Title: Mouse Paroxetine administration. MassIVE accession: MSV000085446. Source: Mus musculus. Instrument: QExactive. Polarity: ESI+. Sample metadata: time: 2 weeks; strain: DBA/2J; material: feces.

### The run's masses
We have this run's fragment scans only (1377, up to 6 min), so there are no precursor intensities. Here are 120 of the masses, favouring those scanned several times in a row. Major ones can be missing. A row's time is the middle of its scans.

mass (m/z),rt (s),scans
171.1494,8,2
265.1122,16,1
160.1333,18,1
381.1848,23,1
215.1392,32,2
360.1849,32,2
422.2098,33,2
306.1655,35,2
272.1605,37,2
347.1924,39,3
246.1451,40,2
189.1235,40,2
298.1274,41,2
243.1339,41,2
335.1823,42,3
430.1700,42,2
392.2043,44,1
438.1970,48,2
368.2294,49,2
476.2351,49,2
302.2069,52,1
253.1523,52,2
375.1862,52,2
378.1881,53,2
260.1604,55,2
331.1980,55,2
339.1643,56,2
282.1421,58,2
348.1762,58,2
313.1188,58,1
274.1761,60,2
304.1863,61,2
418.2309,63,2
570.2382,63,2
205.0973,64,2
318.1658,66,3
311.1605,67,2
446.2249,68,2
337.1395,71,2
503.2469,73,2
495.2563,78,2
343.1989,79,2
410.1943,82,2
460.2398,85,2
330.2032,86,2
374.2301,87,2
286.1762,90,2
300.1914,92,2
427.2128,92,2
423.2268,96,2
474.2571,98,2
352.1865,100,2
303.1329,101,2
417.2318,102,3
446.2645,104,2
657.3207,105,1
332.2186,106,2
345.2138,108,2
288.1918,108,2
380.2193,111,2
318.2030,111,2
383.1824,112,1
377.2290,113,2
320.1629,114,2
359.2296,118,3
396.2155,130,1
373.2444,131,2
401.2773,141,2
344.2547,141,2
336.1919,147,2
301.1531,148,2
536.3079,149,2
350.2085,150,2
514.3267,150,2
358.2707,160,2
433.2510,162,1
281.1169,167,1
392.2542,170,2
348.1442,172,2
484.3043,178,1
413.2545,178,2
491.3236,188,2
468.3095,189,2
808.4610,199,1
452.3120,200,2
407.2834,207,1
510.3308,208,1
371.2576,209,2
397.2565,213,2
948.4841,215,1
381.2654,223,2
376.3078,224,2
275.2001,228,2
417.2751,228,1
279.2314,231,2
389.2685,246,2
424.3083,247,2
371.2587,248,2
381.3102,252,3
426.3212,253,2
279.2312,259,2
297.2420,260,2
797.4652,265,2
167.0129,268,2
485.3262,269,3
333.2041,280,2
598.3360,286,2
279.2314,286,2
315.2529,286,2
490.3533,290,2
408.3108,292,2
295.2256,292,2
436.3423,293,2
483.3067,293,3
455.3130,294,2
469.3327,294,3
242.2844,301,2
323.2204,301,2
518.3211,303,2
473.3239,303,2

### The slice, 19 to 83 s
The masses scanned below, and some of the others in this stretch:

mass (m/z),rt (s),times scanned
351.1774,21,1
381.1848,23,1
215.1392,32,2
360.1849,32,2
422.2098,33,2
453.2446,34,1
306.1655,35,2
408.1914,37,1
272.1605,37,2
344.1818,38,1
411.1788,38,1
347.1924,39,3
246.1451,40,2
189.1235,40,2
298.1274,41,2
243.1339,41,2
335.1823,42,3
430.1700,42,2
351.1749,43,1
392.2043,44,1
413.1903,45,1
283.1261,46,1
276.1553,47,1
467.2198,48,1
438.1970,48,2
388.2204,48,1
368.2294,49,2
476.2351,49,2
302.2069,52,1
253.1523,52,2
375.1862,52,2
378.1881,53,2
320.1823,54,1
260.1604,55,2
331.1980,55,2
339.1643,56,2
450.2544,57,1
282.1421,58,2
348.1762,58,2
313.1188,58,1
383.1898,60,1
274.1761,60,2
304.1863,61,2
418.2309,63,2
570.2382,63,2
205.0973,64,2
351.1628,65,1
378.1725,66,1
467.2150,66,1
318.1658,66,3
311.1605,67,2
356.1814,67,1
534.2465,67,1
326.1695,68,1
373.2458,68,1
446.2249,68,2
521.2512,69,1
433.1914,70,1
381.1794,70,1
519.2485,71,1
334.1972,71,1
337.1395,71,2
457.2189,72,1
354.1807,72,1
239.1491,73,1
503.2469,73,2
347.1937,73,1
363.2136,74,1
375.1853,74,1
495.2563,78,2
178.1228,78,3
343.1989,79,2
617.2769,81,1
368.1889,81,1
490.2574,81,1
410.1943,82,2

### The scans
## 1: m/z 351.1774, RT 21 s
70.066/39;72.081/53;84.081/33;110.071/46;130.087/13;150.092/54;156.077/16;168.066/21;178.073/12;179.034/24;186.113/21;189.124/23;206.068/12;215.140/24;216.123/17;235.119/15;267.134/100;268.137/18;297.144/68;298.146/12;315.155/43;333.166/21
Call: Likely formula C14H26N2O8 ([M+H]+, ion C14H27N2O8+).
Peaks:
m/z 70.066 C4H8N+
m/z 72.081 C4H10N+
m/z 84.081 C5H10N+
m/z 130.087 C6H12NO2+
m/z 150.092 C9H12NO+
m/z 168.066 C8H10NO3+
m/z 179.034 C9H7O4+
m/z 186.113 C9H16NO3+
m/z 189.124 C8H17N2O3+
m/z 215.140 C10H19N2O3+
m/z 216.123 C10H18NO4+
m/z 235.119 C13H17NO3+•
m/z 267.134 C13H19N2O4+
m/z 297.144 C14H21N2O5+ (loss of 3 H2O)
m/z 315.155 C14H23N2O6+ (loss of 2 H2O)
m/z 333.166 C14H25N2O7+ (loss of H2O)

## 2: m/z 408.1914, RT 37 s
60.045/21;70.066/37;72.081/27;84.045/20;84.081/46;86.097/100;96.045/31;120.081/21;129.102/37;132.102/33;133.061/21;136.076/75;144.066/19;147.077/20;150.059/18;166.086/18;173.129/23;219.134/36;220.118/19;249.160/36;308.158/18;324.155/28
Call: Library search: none. Formula candidates: C15H30N5O6S+ 0.10. By mass alone: 147.077 C5H11N2O3+, 144.066 C6H10NO3+, 136.076 C8H10NO+, 86.097 C5H12N+, 84.081 C5H10N+, 84.045 C4H6NO+, 72.081 C4H10N+, 70.066 C4H8N+, 60.045 C2H6NO+. Commonly read as 136.076 (tyrosine immonium), 86.097 (leucine or isoleucine immonium), 84.081 (lysine or pipecolate immonium), though other structures fit.

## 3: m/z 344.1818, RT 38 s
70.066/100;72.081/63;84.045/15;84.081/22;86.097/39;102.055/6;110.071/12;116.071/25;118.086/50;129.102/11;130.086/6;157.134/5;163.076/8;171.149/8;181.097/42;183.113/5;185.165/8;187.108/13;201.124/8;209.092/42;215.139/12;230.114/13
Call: [M+H]+ of C15H25N3O6; a weak lead is Glu-Val-Pro, CC(C)C(NC(=O)C(N)CCC(=O)O)C(=O)N1CCCC1C(=O)O or something close to it.
Peaks:
m/z 70.066 C4H8N+
m/z 72.081 C4H10N+
m/z 84.045 C4H6NO+
m/z 84.081 C5H10N+
m/z 86.097 C5H12N+
m/z 102.055 C4H8NO2+
m/z 110.071 C5H8N3+
m/z 116.071 C5H10NO2+
m/z 118.086 C5H12NO2+
m/z 130.086 C6H12NO2+
m/z 157.134 C8H17N2O+
m/z 163.076 C10H11O2+
m/z 171.149 C9H19N2O+
m/z 181.097 C9H13N2O2+
m/z 183.113 C9H15N2O2+
m/z 185.165 C10H21N2O+
m/z 187.108 C8H15N2O3+
m/z 201.124 C9H17N2O3+
m/z 209.092 C10H13N2O3+
m/z 215.139 C10H19N2O3+
m/z 230.114 C9H16N3O4+

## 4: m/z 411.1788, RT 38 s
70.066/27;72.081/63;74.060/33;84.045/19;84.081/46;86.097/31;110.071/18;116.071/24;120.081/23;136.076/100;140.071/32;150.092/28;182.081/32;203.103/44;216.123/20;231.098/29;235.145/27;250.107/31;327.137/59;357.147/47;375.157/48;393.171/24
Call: Ion formula probably C19H27N2O8+. A better scan would help confirm this.
Peaks:
m/z 70.066 C4H8N+
m/z 72.081 C4H10N+
m/z 74.060 C3H8NO+
m/z 84.045 C4H6NO+
m/z 84.081 C5H10N+
m/z 86.097 C5H12N+
m/z 116.071 C5H10NO2+
m/z 136.076 C8H10NO+
m/z 140.071 C7H10NO2+
m/z 150.092 C9H12NO+
m/z 182.081 C9H12NO3+
m/z 203.103 C8H15N2O4+
m/z 216.123 C10H18NO4+
m/z 231.098 C9H15N2O5+
m/z 235.145 C13H19N2O2+
m/z 250.107 C13H16NO4+
m/z 375.157 C19H23N2O6+ (loss of 2 H2O)

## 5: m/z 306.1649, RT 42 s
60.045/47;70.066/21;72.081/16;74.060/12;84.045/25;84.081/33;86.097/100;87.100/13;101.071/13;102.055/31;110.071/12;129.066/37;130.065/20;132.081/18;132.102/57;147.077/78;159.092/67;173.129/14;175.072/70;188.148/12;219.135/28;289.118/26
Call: [M+H]+ of C12H23N3O6; a weak lead is Ser-Ser-Ile, CCC(C)C(NC(=O)C(CO)NC(=O)C(N)CO)C(=O)O or something close to it.
Peaks:
m/z 60.045 C2H6NO+
m/z 70.066 C4H8N+
m/z 72.081 C4H10N+
m/z 74.060 C3H8NO+
m/z 84.045 C4H6NO+
m/z 84.081 C5H10N+
m/z 86.097 C5H12N+
m/z 101.071 C4H9N2O+
m/z 102.055 C4H8NO2+
m/z 110.071 C5H8N3+
m/z 129.066 C5H9N2O2+
m/z 130.065 C9H8N+
m/z 132.081 C9H10N+
m/z 132.102 C6H14NO2+
m/z 147.077 C5H11N2O3+
m/z 159.092 C10H11N2+
m/z 173.129 C8H17N2O2+
m/z 175.072 C6H11N2O4+
m/z 219.135 C9H19N2O4+ (loss of C3H5NO2)

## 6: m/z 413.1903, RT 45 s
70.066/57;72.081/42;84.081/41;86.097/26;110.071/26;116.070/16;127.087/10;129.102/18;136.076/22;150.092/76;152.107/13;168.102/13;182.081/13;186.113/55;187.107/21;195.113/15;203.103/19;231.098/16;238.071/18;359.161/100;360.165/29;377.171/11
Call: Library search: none. Formula candidates: C19H29N2O8+ 0.22. Losses from the precursor: 2 H2O to 377.171, 3 H2O to 359.161. By mass alone: 150.092 C9H12NO+, 116.070 C5H10NO2+, 86.097 C5H12N+, 84.081 C5H10N+, 72.081 C4H10N+, 70.066 C4H8N+. Commonly read as 86.097 (leucine or isoleucine immonium), 84.081 (lysine or pipecolate immonium), 70.066 (proline immonium), though other structures fit.

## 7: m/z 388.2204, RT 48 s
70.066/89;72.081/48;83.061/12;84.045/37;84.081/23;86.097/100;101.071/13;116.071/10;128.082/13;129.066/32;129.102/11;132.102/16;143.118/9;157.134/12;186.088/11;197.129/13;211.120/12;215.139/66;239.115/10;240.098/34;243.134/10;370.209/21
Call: [M+H]+ of C16H29N5O6; a weak lead is Gln-Gln-Leu, CC(C)CC(NC(=O)C(CCC(N)=O)NC(=O)C(N)CCC(N)=O)C(=O)O or something close to it. Class: Polypeptides.
Candidates for C16H29N5O6 [M+H]+, with the chance of each:
Gln-Gln-Leu, CC(C)CC(NC(=O)C(CCC(N)=O)NC(=O)C(N)CCC(N)=O)C(=O)O 0.43
Gln-Gln-Ile, CCC(C)C(NC(=O)C(CCC(N)=O)NC(=O)C(N)CCC(N)=O)C(=O)O 0.10
something else 0.47
Peaks:
m/z 70.066 C4H8N+
m/z 72.081 C4H10N+
m/z 83.061 C4H7N2+
m/z 84.045 C4H6NO+
m/z 84.081 C5H10N+
m/z 86.097 C5H12N+
m/z 101.071 C4H9N2O+
m/z 116.071 C5H10NO2+
m/z 128.082 C5H10N3O+
m/z 129.066 C5H9N2O2+
m/z 132.102 C6H14NO2+
m/z 143.118 C7H15N2O+
m/z 157.134 C8H17N2O+
m/z 186.088 C7H12N3O3+
m/z 197.129 C10H17N2O2+
m/z 215.139 C10H19N2O3+
m/z 239.115 C10H15N4O3+
m/z 240.098 C10H14N3O4+
m/z 243.134 C11H19N2O4+
m/z 370.209 C16H28N5O5+ (loss of H2O)

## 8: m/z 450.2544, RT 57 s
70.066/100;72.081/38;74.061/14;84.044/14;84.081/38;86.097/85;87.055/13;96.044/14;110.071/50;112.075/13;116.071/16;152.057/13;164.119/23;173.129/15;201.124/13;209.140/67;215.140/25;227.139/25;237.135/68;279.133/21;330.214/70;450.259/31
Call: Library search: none. No formula scored well. By mass alone: 116.071 C5H10NO2+, 87.055 C3H7N2O+, 86.097 C5H12N+, 84.081 C5H10N+, 84.044 C4H6NO+, 74.061 C3H8NO+, 72.081 C4H10N+, 70.066 C4H8N+. Commonly read as 86.097 (leucine or isoleucine immonium), 84.081 (lysine or pipecolate immonium), 70.066 (proline immonium), though other structures fit.

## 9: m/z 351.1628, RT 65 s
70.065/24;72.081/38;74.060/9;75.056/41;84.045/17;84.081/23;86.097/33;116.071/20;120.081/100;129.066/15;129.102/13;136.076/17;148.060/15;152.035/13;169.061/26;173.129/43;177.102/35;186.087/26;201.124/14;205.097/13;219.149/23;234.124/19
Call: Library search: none. No formula scored well. By mass alone: 169.061 C7H9N2O3+, 129.066 C5H9N2O2+, 116.071 C5H10NO2+, 86.097 C5H12N+, 84.081 C5H10N+, 84.045 C4H6NO+, 75.056 C2H7N2O+, 74.060 C3H8NO+, 72.081 C4H10N+, 70.065 C4H8N+. Commonly read as 86.097 (leucine or isoleucine immonium), 84.081 (lysine or pipecolate immonium), 84.045 (glutamate or glutamine fragment), though other structures fit.

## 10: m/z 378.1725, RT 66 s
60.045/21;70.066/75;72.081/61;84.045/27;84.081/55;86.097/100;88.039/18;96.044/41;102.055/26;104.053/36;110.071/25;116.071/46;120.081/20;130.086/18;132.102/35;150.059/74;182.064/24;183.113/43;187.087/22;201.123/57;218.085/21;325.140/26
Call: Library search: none. No formula scored well. By mass alone: 116.071 C5H10NO2+, 110.071 C5H8N3+, 102.055 C4H8NO2+, 88.039 C3H6NO2+, 86.097 C5H12N+, 84.081 C5H10N+, 84.045 C4H6NO+, 72.081 C4H10N+, 70.066 C4H8N+, 60.045 C2H6NO+. Commonly read as 110.071 (histidine immonium), 86.097 (leucine or isoleucine immonium), 84.081 (lysine or pipecolate immonium), though other structures fit.

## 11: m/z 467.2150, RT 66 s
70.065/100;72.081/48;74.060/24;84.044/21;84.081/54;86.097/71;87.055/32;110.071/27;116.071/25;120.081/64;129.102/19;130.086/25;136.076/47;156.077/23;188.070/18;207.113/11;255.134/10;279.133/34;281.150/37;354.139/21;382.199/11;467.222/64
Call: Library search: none. No formula scored well. By mass alone: 136.076 C8H10NO+, 116.071 C5H10NO2+, 87.055 C3H7N2O+, 86.097 C5H12N+, 84.081 C5H10N+, 84.044 C4H6NO+, 74.060 C3H8NO+, 72.081 C4H10N+, 70.065 C4H8N+. Commonly read as 136.076 (tyrosine immonium), 86.097 (leucine or isoleucine immonium), 84.081 (lysine or pipecolate immonium), though other structures fit.

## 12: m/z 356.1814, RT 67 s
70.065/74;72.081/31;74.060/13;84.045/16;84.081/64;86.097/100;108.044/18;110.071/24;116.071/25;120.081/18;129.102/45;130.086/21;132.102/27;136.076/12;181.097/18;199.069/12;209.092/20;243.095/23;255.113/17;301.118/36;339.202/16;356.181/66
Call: Likely formula C14H27N3O6 ([M+Na]+, ion C14H27N3NaO6+).
Peaks:
m/z 70.065 C4H8N+
m/z 72.081 C4H10N+
m/z 74.060 C3H8NO+
m/z 84.045 C4H6NO+
m/z 84.081 C5H10N+
m/z 86.097 C5H12N+
m/z 108.044 C6H6NO+
m/z 110.071 C5H8N3+
m/z 116.071 C5H10NO2+
m/z 130.086 C6H12NO2+
m/z 132.102 C6H14NO2+
m/z 136.076 C8H10NO+
m/z 181.097 C9H13N2O2+
m/z 199.069 C6H12N2NaO4+
m/z 243.095 C8H16N2NaO5+
m/z 356.181 C14H27N3NaO6+ (precursor)

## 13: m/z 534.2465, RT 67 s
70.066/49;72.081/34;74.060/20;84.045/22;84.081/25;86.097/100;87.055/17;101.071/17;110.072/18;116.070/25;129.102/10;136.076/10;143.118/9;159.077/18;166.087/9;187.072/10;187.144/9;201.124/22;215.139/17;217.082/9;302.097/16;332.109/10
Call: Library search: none. No formula scored well. By mass alone: 159.077 C6H11N2O3+, 143.118 C7H15N2O+, 116.070 C5H10NO2+, 101.071 C4H9N2O+, 87.055 C3H7N2O+, 86.097 C5H12N+, 84.081 C5H10N+, 84.045 C4H6NO+, 74.060 C3H8NO+, 72.081 C4H10N+, 70.066 C4H8N+. Commonly read as 86.097 (leucine or isoleucine immonium), 84.081 (lysine or pipecolate immonium), 84.045 (glutamate or glutamine fragment), though other structures fit.

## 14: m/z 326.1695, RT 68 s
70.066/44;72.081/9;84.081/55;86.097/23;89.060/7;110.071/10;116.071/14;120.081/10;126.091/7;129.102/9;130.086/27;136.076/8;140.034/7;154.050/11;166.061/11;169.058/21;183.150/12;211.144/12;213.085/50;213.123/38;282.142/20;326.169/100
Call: Likely formula C13H25N3O5 ([M+Na]+, ion C13H25N3NaO5+).
Peaks:
m/z 70.066 C4H8N+
m/z 72.081 C4H10N+
m/z 84.081 C5H10N+
m/z 86.097 C5H12N+
m/z 89.060 C4H9O2+
m/z 110.071 C5H8N3+
m/z 116.071 C5H10NO2+
m/z 126.091 C7H12NO+
m/z 130.086 C6H12NO2+
m/z 136.076 C8H10NO+
m/z 140.034 C6H6NO3+
m/z 154.050 C7H8NO3+
m/z 166.061 C7H8N3O2+
m/z 169.058 C5H10N2NaO3+
m/z 183.150 C10H19N2O+
m/z 211.144 C11H19N2O2+
m/z 213.085 C7H14N2NaO4+
m/z 213.123 C10H17N2O3+
m/z 282.142 C11H21N3NaO4+ (loss of C2H4O)
m/z 326.169 C13H25N3NaO5+ (precursor)

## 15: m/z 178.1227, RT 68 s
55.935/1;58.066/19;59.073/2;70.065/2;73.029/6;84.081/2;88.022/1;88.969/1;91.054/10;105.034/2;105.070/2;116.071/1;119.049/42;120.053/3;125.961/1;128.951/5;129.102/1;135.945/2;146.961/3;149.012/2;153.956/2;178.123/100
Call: Tentatively trimethyl(phenacyl)azanium, C[N+](C)(C)CC(=O)c1ccccc1 (C11H16NO, [M]+).
Candidates for C11H16NO [M]+, with the chance of each:
trimethyl(phenacyl)azanium, C[N+](C)(C)CC(=O)c1ccccc1 0.56
something else 0.44
Peaks:
m/z 58.066 C3H8N+
m/z 70.065 C4H8N+
m/z 91.054 C7H7+ (loss of C4H9NO)
m/z 105.034 C7H5O+ (loss of C4H11N)
m/z 119.049 C8H7O+ (loss of C3H9N)
m/z 178.123 C11H16NO+ (precursor)

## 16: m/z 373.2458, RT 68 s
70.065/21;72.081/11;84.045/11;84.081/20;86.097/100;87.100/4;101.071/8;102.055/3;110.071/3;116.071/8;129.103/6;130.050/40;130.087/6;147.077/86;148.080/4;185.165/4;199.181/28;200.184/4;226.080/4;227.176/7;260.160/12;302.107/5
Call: [M+H]+ of C17H32N4O5; a weak lead is Ile-Ile-Gln, CCC(C)C(N)C(=O)NC(C(=O)NC(CCC(N)=O)C(=O)O)C(C)CC or something close to it.
Candidates for C17H32N4O5 [M+H]+, with the chance of each:
Ile-Ile-Gln, CCC(C)C(N)C(=O)NC(C(=O)NC(CCC(N)=O)C(=O)O)C(C)CC 0.12
Ile-Leu-Gln, CCC(C)C(N)C(=O)NC(CC(C)C)C(=O)NC(CCC(N)=O)C(=O)O 0.04
Leu-Leu-Gln, CC(C)CC(N)C(=O)NC(CC(C)C)C(=O)NC(CCC(N)=O)C(=O)O 0.03
something else 0.81
Peaks:
m/z 70.065 C4H8N+
m/z 72.081 C4H10N+
m/z 84.045 C4H6NO+
m/z 84.081 C5H10N+
m/z 86.097 C5H12N+
m/z 101.071 C4H9N2O+
m/z 116.071 C5H10NO2+
m/z 130.050 C5H8NO3+
m/z 130.087 C6H12NO2+
m/z 147.077 C5H11N2O3+
m/z 185.165 C10H21N2O+
m/z 199.181 C11H23N2O+
m/z 227.176 C12H23N2O2+
m/z 260.160 C11H22N3O4+

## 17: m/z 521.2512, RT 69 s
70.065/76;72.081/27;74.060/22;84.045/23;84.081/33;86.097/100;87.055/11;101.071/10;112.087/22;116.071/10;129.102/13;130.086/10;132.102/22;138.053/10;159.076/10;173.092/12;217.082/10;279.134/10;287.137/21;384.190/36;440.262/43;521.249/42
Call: Ion formula probably C25H34N6NaO5+. This ion alone may not settle the call.
Peaks:
m/z 70.065 C4H8N+
m/z 72.081 C4H10N+
m/z 74.060 C3H8NO+
m/z 84.045 C4H6NO+
m/z 84.081 C5H10N+
m/z 86.097 C5H12N+
m/z 87.055 C3H7N2O+
m/z 101.071 C4H9N2O+
m/z 112.087 C5H10N3+
m/z 116.071 C5H10NO2+
m/z 130.086 C6H12NO2+
m/z 132.102 C6H14NO2+
m/z 138.053 C5H9NNaO2+
m/z 159.076 C6H11N2O3+
m/z 173.092 C7H13N2O3+
m/z 384.190 C19H27N3NaO4+
m/z 521.249 C25H34N6NaO5+ (precursor)

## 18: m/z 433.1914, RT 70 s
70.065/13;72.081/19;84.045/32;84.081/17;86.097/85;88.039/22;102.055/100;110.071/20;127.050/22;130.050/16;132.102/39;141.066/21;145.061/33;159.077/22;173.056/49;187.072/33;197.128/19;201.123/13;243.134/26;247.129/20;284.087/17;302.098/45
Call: Likely formula C17H28N4O9 ([M+H]+, ion C17H29N4O9+). A better scan would help confirm this.
Peaks:
m/z 70.065 C4H8N+
m/z 72.081 C4H10N+
m/z 84.045 C4H6NO+
m/z 84.081 C5H10N+
m/z 86.097 C5H12N+
m/z 88.039 C3H6NO2+
m/z 102.055 C4H8NO2+
m/z 110.071 C5H8N3+
m/z 127.050 C5H7N2O2+
m/z 130.050 C5H8NO3+
m/z 132.102 C6H14NO2+
m/z 141.066 C6H9N2O2+
m/z 145.061 C5H9N2O3+
m/z 159.077 C6H11N2O3+
m/z 173.056 C6H9N2O4+
m/z 187.072 C7H11N2O4+
m/z 197.128 C10H17N2O2+
m/z 201.123 C9H17N2O3+
m/z 243.134 C11H19N2O4+
m/z 247.129 C10H19N2O5+
m/z 284.087 C11H14N3O6+
m/z 302.098 C11H16N3O7+

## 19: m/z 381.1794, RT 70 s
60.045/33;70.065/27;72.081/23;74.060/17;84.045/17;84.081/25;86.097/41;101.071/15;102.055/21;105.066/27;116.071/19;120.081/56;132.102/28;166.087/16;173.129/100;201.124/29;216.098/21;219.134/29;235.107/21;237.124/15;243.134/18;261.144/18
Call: [M+H]+ of C17H24N4O6; a weak lead is Asn-Thr-Phe, CC(O)C(NC(=O)C(N)CC(N)=O)C(=O)NC(Cc1ccccc1)C(=O)O or something close to it. A better scan would help confirm this.
Peaks:
m/z 60.045 C2H6NO+
m/z 70.065 C4H8N+
m/z 72.081 C4H10N+
m/z 74.060 C3H8NO+
m/z 84.045 C4H6NO+
m/z 84.081 C5H10N+
m/z 86.097 C5H12N+
m/z 101.071 C4H9N2O+
m/z 102.055 C4H8NO2+
m/z 105.066 C3H9N2O2+
m/z 116.071 C5H10NO2+
m/z 132.102 C6H14NO2+
m/z 166.087 C9H12NO2+
m/z 173.129 C8H17N2O2+
m/z 201.124 C9H17N2O3+
m/z 216.098 C8H14N3O4+
m/z 219.134 C9H19N2O4+
m/z 235.107 C12H15N2O3+
m/z 237.124 C12H17N2O3+
m/z 243.134 C11H19N2O4+
m/z 261.144 C11H21N2O5+

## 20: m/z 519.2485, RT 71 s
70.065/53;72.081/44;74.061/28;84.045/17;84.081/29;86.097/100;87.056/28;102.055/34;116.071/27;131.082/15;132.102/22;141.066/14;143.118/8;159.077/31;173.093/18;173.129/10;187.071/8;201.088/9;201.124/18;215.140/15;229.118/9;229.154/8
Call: Likely formula C21H35N5O10 ([M+H]+, ion C21H36N5O10+). The selected precursor is its M+1 isotope peak.

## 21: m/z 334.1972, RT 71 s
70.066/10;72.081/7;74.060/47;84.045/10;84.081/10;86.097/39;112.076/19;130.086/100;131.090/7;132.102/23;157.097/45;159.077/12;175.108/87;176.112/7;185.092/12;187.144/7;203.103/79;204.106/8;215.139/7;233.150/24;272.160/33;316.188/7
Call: [M+H]+ of C14H27N3O6; a weak lead is Thr-Thr-Leu, CC(C)CC(NC(=O)C(NC(=O)C(N)C(C)O)C(C)O)C(=O)O or something close to it. Class: Polypeptides.
Candidates for C14H27N3O6 [M+H]+, with the chance of each:
Thr-Thr-Leu, CC(C)CC(NC(=O)C(NC(=O)C(N)C(C)O)C(C)O)C(=O)O 0.15
Thr-Thr-Ile, CCC(C)C(NC(=O)C(NC(=O)C(N)C(C)O)C(C)O)C(=O)O 0.11
something else 0.74
Peaks:
m/z 70.066 C4H8N+
m/z 72.081 C4H10N+
m/z 74.060 C3H8NO+
m/z 84.045 C4H6NO+
m/z 84.081 C5H10N+
m/z 86.097 C5H12N+
m/z 112.076 C6H10NO+
m/z 130.086 C6H12NO2+
m/z 132.102 C6H14NO2+
m/z 157.097 C7H13N2O2+
m/z 159.077 C6H11N2O3+
m/z 175.108 C7H15N2O3+
m/z 185.092 C8H13N2O3+
m/z 187.144 C9H19N2O2+
m/z 203.103 C8H15N2O4+
m/z 215.139 C10H19N2O3+
m/z 233.150 C10H21N2O4+
m/z 272.160 C12H22N3O4+ (loss of C2H6O2)
m/z 316.188 C14H26N3O5+ (loss of H2O)

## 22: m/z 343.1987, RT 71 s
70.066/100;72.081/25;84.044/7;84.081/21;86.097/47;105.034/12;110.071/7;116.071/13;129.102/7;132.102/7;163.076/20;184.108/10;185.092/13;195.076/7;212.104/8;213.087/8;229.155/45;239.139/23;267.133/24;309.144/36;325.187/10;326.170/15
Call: [M+H]+ of C15H26N4O5; a weak lead is Asn-Pro-Ile, CCC(C)C(NC(=O)C1CCCN1C(=O)C(N)CC(N)=O)C(=O)O or something close to it.
Candidates for C15H26N4O5 [M+H]+, with the chance of each:
Asn-Pro-Ile, CCC(C)C(NC(=O)C1CCCN1C(=O)C(N)CC(N)=O)C(=O)O 0.14
Asn-Pro-Leu, CC(C)CC(NC(=O)C1CCCN1C(=O)C(N)CC(N)=O)C(=O)O 0.08
something else 0.78
Peaks:
m/z 70.066 C4H8N+
m/z 72.081 C4H10N+
m/z 84.044 C4H6NO+
m/z 84.081 C5H10N+
m/z 86.097 C5H12N+
m/z 105.034 C7H5O+
m/z 110.071 C5H8N3+
m/z 116.071 C5H10NO2+
m/z 132.102 C6H14NO2+
m/z 163.076 C10H11O2+
m/z 184.108 C8H14N3O2+
m/z 185.092 C8H13N2O3+
m/z 195.076 C9H11N2O3+
m/z 212.104 C9H14N3O3+
m/z 213.087 C9H13N2O4+
m/z 229.155 C11H21N2O3+
m/z 239.139 C12H19N2O3+
m/z 267.133 C13H19N2O4+ (loss of C2H8N2O)
m/z 325.187 C15H25N4O4+ (loss of H2O)
m/z 326.170 C15H24N3O5+ (loss of NH3)

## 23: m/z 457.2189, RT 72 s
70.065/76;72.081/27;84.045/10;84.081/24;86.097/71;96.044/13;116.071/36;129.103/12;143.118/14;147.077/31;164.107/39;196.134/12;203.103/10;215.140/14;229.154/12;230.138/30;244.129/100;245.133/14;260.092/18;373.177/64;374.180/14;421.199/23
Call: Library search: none. Formula candidates: C21H33N2O9+ 0.56. If right, neutral C21H32N2O9, [M+H]+. Under C21H33N2O9+: fragments: 421.199 C21H29N2O7+, 373.177 C20H25N2O5+, 230.138 C11H20NO4+, 229.154 C11H21N2O3+, 215.140 C10H19N2O3+, 203.103 C8H15N2O4+, 196.134 C11H18NO2+, 164.107 C10H14NO+, 147.077 C5H11N2O3+, 143.118 C7H15N2O+, 116.071 C5H10NO2+, 96.044 C5H6NO+, 86.097 C5H12N+, 84.081 C5H10N+, 84.045 C4H6NO+, 72.081 C4H10N+, 70.065 C4H8N+. Losses from the precursor: 2 H2O to 421.199.

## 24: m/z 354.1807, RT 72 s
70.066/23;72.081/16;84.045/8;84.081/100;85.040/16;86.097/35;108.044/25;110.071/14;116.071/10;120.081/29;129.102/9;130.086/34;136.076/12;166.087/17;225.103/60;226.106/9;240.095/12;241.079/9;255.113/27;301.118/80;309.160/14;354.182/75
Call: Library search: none. No formula scored well. Losses from the precursor: CH3NO to 309.160. By mass alone: 116.071 C5H10NO2+, 86.097 C5H12N+, 85.040 C3H5N2O+, 84.081 C5H10N+, 84.045 C4H6NO+, 72.081 C4H10N+, 70.066 C4H8N+. Commonly read as 86.097 (leucine or isoleucine immonium), 84.081 (lysine or pipecolate immonium), 70.066 (proline immonium), though other structures fit.

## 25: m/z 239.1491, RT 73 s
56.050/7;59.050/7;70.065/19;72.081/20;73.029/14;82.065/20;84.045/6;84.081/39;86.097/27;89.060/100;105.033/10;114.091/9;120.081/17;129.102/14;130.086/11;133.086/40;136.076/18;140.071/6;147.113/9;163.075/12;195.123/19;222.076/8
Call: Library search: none. No formula scored well. By mass alone: 147.113 C6H15N2O2+, 136.076 C8H10NO+, 89.060 C4H9O2+, 86.097 C5H12N+, 84.081 C5H10N+, 84.045 C4H6NO+, 82.065 C5H8N+, 72.081 C4H10N+, 70.065 C4H8N+, 59.050 C3H7O+, 56.050 C3H6N+. Commonly read as 136.076 (tyrosine immonium), 89.060 (polyethylene glycol unit), 86.097 (leucine or isoleucine immonium), though other structures fit.

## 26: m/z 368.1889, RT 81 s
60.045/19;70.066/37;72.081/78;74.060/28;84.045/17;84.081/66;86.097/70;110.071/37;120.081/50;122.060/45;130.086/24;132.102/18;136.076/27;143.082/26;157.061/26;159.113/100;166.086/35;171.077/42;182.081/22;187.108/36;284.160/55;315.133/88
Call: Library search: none. No formula scored well. By mass alone: 171.077 C7H11N2O3+, 157.061 C6H9N2O3+, 143.082 C6H11N2O2+, 132.102 C6H14NO2+, 86.097 C5H12N+, 84.081 C5H10N+, 84.045 C4H6NO+, 74.060 C3H8NO+, 72.081 C4H10N+, 70.066 C4H8N+, 60.045 C2H6NO+. Commonly read as 86.097 (leucine or isoleucine immonium), 84.081 (lysine or pipecolate immonium), 84.045 (glutamate or glutamine fragment), though other structures fit.

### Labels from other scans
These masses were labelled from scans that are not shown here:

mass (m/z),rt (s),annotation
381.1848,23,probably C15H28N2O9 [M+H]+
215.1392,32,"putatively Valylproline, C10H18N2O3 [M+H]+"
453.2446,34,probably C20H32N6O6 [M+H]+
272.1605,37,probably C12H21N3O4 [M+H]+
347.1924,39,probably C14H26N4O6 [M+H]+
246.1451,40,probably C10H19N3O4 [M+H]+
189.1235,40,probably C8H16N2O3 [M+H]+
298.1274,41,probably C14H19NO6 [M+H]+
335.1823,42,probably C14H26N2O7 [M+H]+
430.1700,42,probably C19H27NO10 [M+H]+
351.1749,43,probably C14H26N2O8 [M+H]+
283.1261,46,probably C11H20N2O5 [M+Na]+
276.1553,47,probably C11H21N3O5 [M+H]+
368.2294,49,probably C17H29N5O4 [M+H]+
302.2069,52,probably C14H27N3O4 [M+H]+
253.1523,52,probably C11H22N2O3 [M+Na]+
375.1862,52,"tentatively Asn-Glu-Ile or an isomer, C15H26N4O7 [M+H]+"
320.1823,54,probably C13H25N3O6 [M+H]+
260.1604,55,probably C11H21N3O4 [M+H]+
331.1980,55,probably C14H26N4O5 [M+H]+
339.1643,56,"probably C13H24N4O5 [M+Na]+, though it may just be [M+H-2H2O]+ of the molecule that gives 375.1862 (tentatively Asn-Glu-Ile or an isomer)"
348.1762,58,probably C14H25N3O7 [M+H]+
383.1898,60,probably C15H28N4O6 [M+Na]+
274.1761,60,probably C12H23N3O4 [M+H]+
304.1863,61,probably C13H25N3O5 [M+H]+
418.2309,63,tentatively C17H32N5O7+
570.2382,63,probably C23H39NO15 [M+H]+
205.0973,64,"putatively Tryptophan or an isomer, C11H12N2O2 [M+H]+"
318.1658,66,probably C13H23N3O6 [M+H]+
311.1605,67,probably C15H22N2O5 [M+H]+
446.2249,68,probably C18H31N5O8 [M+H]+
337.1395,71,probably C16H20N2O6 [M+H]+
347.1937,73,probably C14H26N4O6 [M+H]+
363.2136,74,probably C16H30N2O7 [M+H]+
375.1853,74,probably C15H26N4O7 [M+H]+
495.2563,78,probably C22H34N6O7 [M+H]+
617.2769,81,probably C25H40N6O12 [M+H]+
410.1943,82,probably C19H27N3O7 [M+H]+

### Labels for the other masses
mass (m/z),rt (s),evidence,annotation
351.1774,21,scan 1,probably C14H26N2O8 [M+H]+
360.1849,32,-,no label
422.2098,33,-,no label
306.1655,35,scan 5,"tentatively Ser-Ser-Ile or an isomer, C12H23N3O6 [M+H]+"
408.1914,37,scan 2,no label
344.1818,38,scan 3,"tentatively Glu-Val-Pro or an isomer, C15H25N3O6 [M+H]+"
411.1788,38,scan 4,tentatively C19H27N2O8+
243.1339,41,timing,probably [M+H-H2O]+ of the molecule that gives 283.1261 (C11H20N2O5)
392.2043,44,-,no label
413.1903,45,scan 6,no label
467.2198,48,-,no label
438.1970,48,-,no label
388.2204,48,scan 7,"tentatively Gln-Gln-Leu or an isomer, C16H29N5O6 [M+H]+"
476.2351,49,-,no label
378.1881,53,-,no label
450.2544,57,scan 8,no label
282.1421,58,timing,probably [M+Na]+ of the molecule that gives 260.1604 (C11H21N3O4)
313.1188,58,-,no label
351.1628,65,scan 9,no label
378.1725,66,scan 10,no label
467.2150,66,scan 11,no label
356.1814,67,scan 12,probably C14H27N3O6 [M+Na]+
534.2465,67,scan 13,no label
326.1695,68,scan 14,probably C13H25N3O5 [M+Na]+
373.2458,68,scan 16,"tentatively Ile-Ile-Gln or an isomer, C17H32N4O5 [M+H]+"
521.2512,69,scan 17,tentatively C25H34N6NaO5+
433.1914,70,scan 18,probably C17H28N4O9 [M+H]+
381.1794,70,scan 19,"tentatively Asn-Thr-Phe or an isomer, C17H24N4O6 [M+H]+"
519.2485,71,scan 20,perhaps an isotope peak of C21H36N5O10+
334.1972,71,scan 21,"tentatively Thr-Thr-Leu or an isomer, C14H27N3O6 [M+H]+"
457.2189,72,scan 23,no label
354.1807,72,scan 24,no label
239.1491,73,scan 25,no label
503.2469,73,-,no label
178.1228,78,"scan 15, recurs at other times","tentatively trimethyl(phenacyl)azanium, C11H16NO [M]+ (perhaps background, or a peak's tail)"
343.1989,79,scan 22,"tentatively Asn-Pro-Ile or an isomer, C15H26N4O5 [M+H]+"
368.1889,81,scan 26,no label
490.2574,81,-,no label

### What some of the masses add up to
- At 46 s, 2 masses probably come from one molecule, C11H20N2O5: 283.1261 [M+Na]+ and 243.1339 [M+H-H2O]+.
- At 55 s, 2 masses probably come from one molecule, C11H21N3O4: 260.1604 [M+H]+ and 282.1421 [M+Na]+.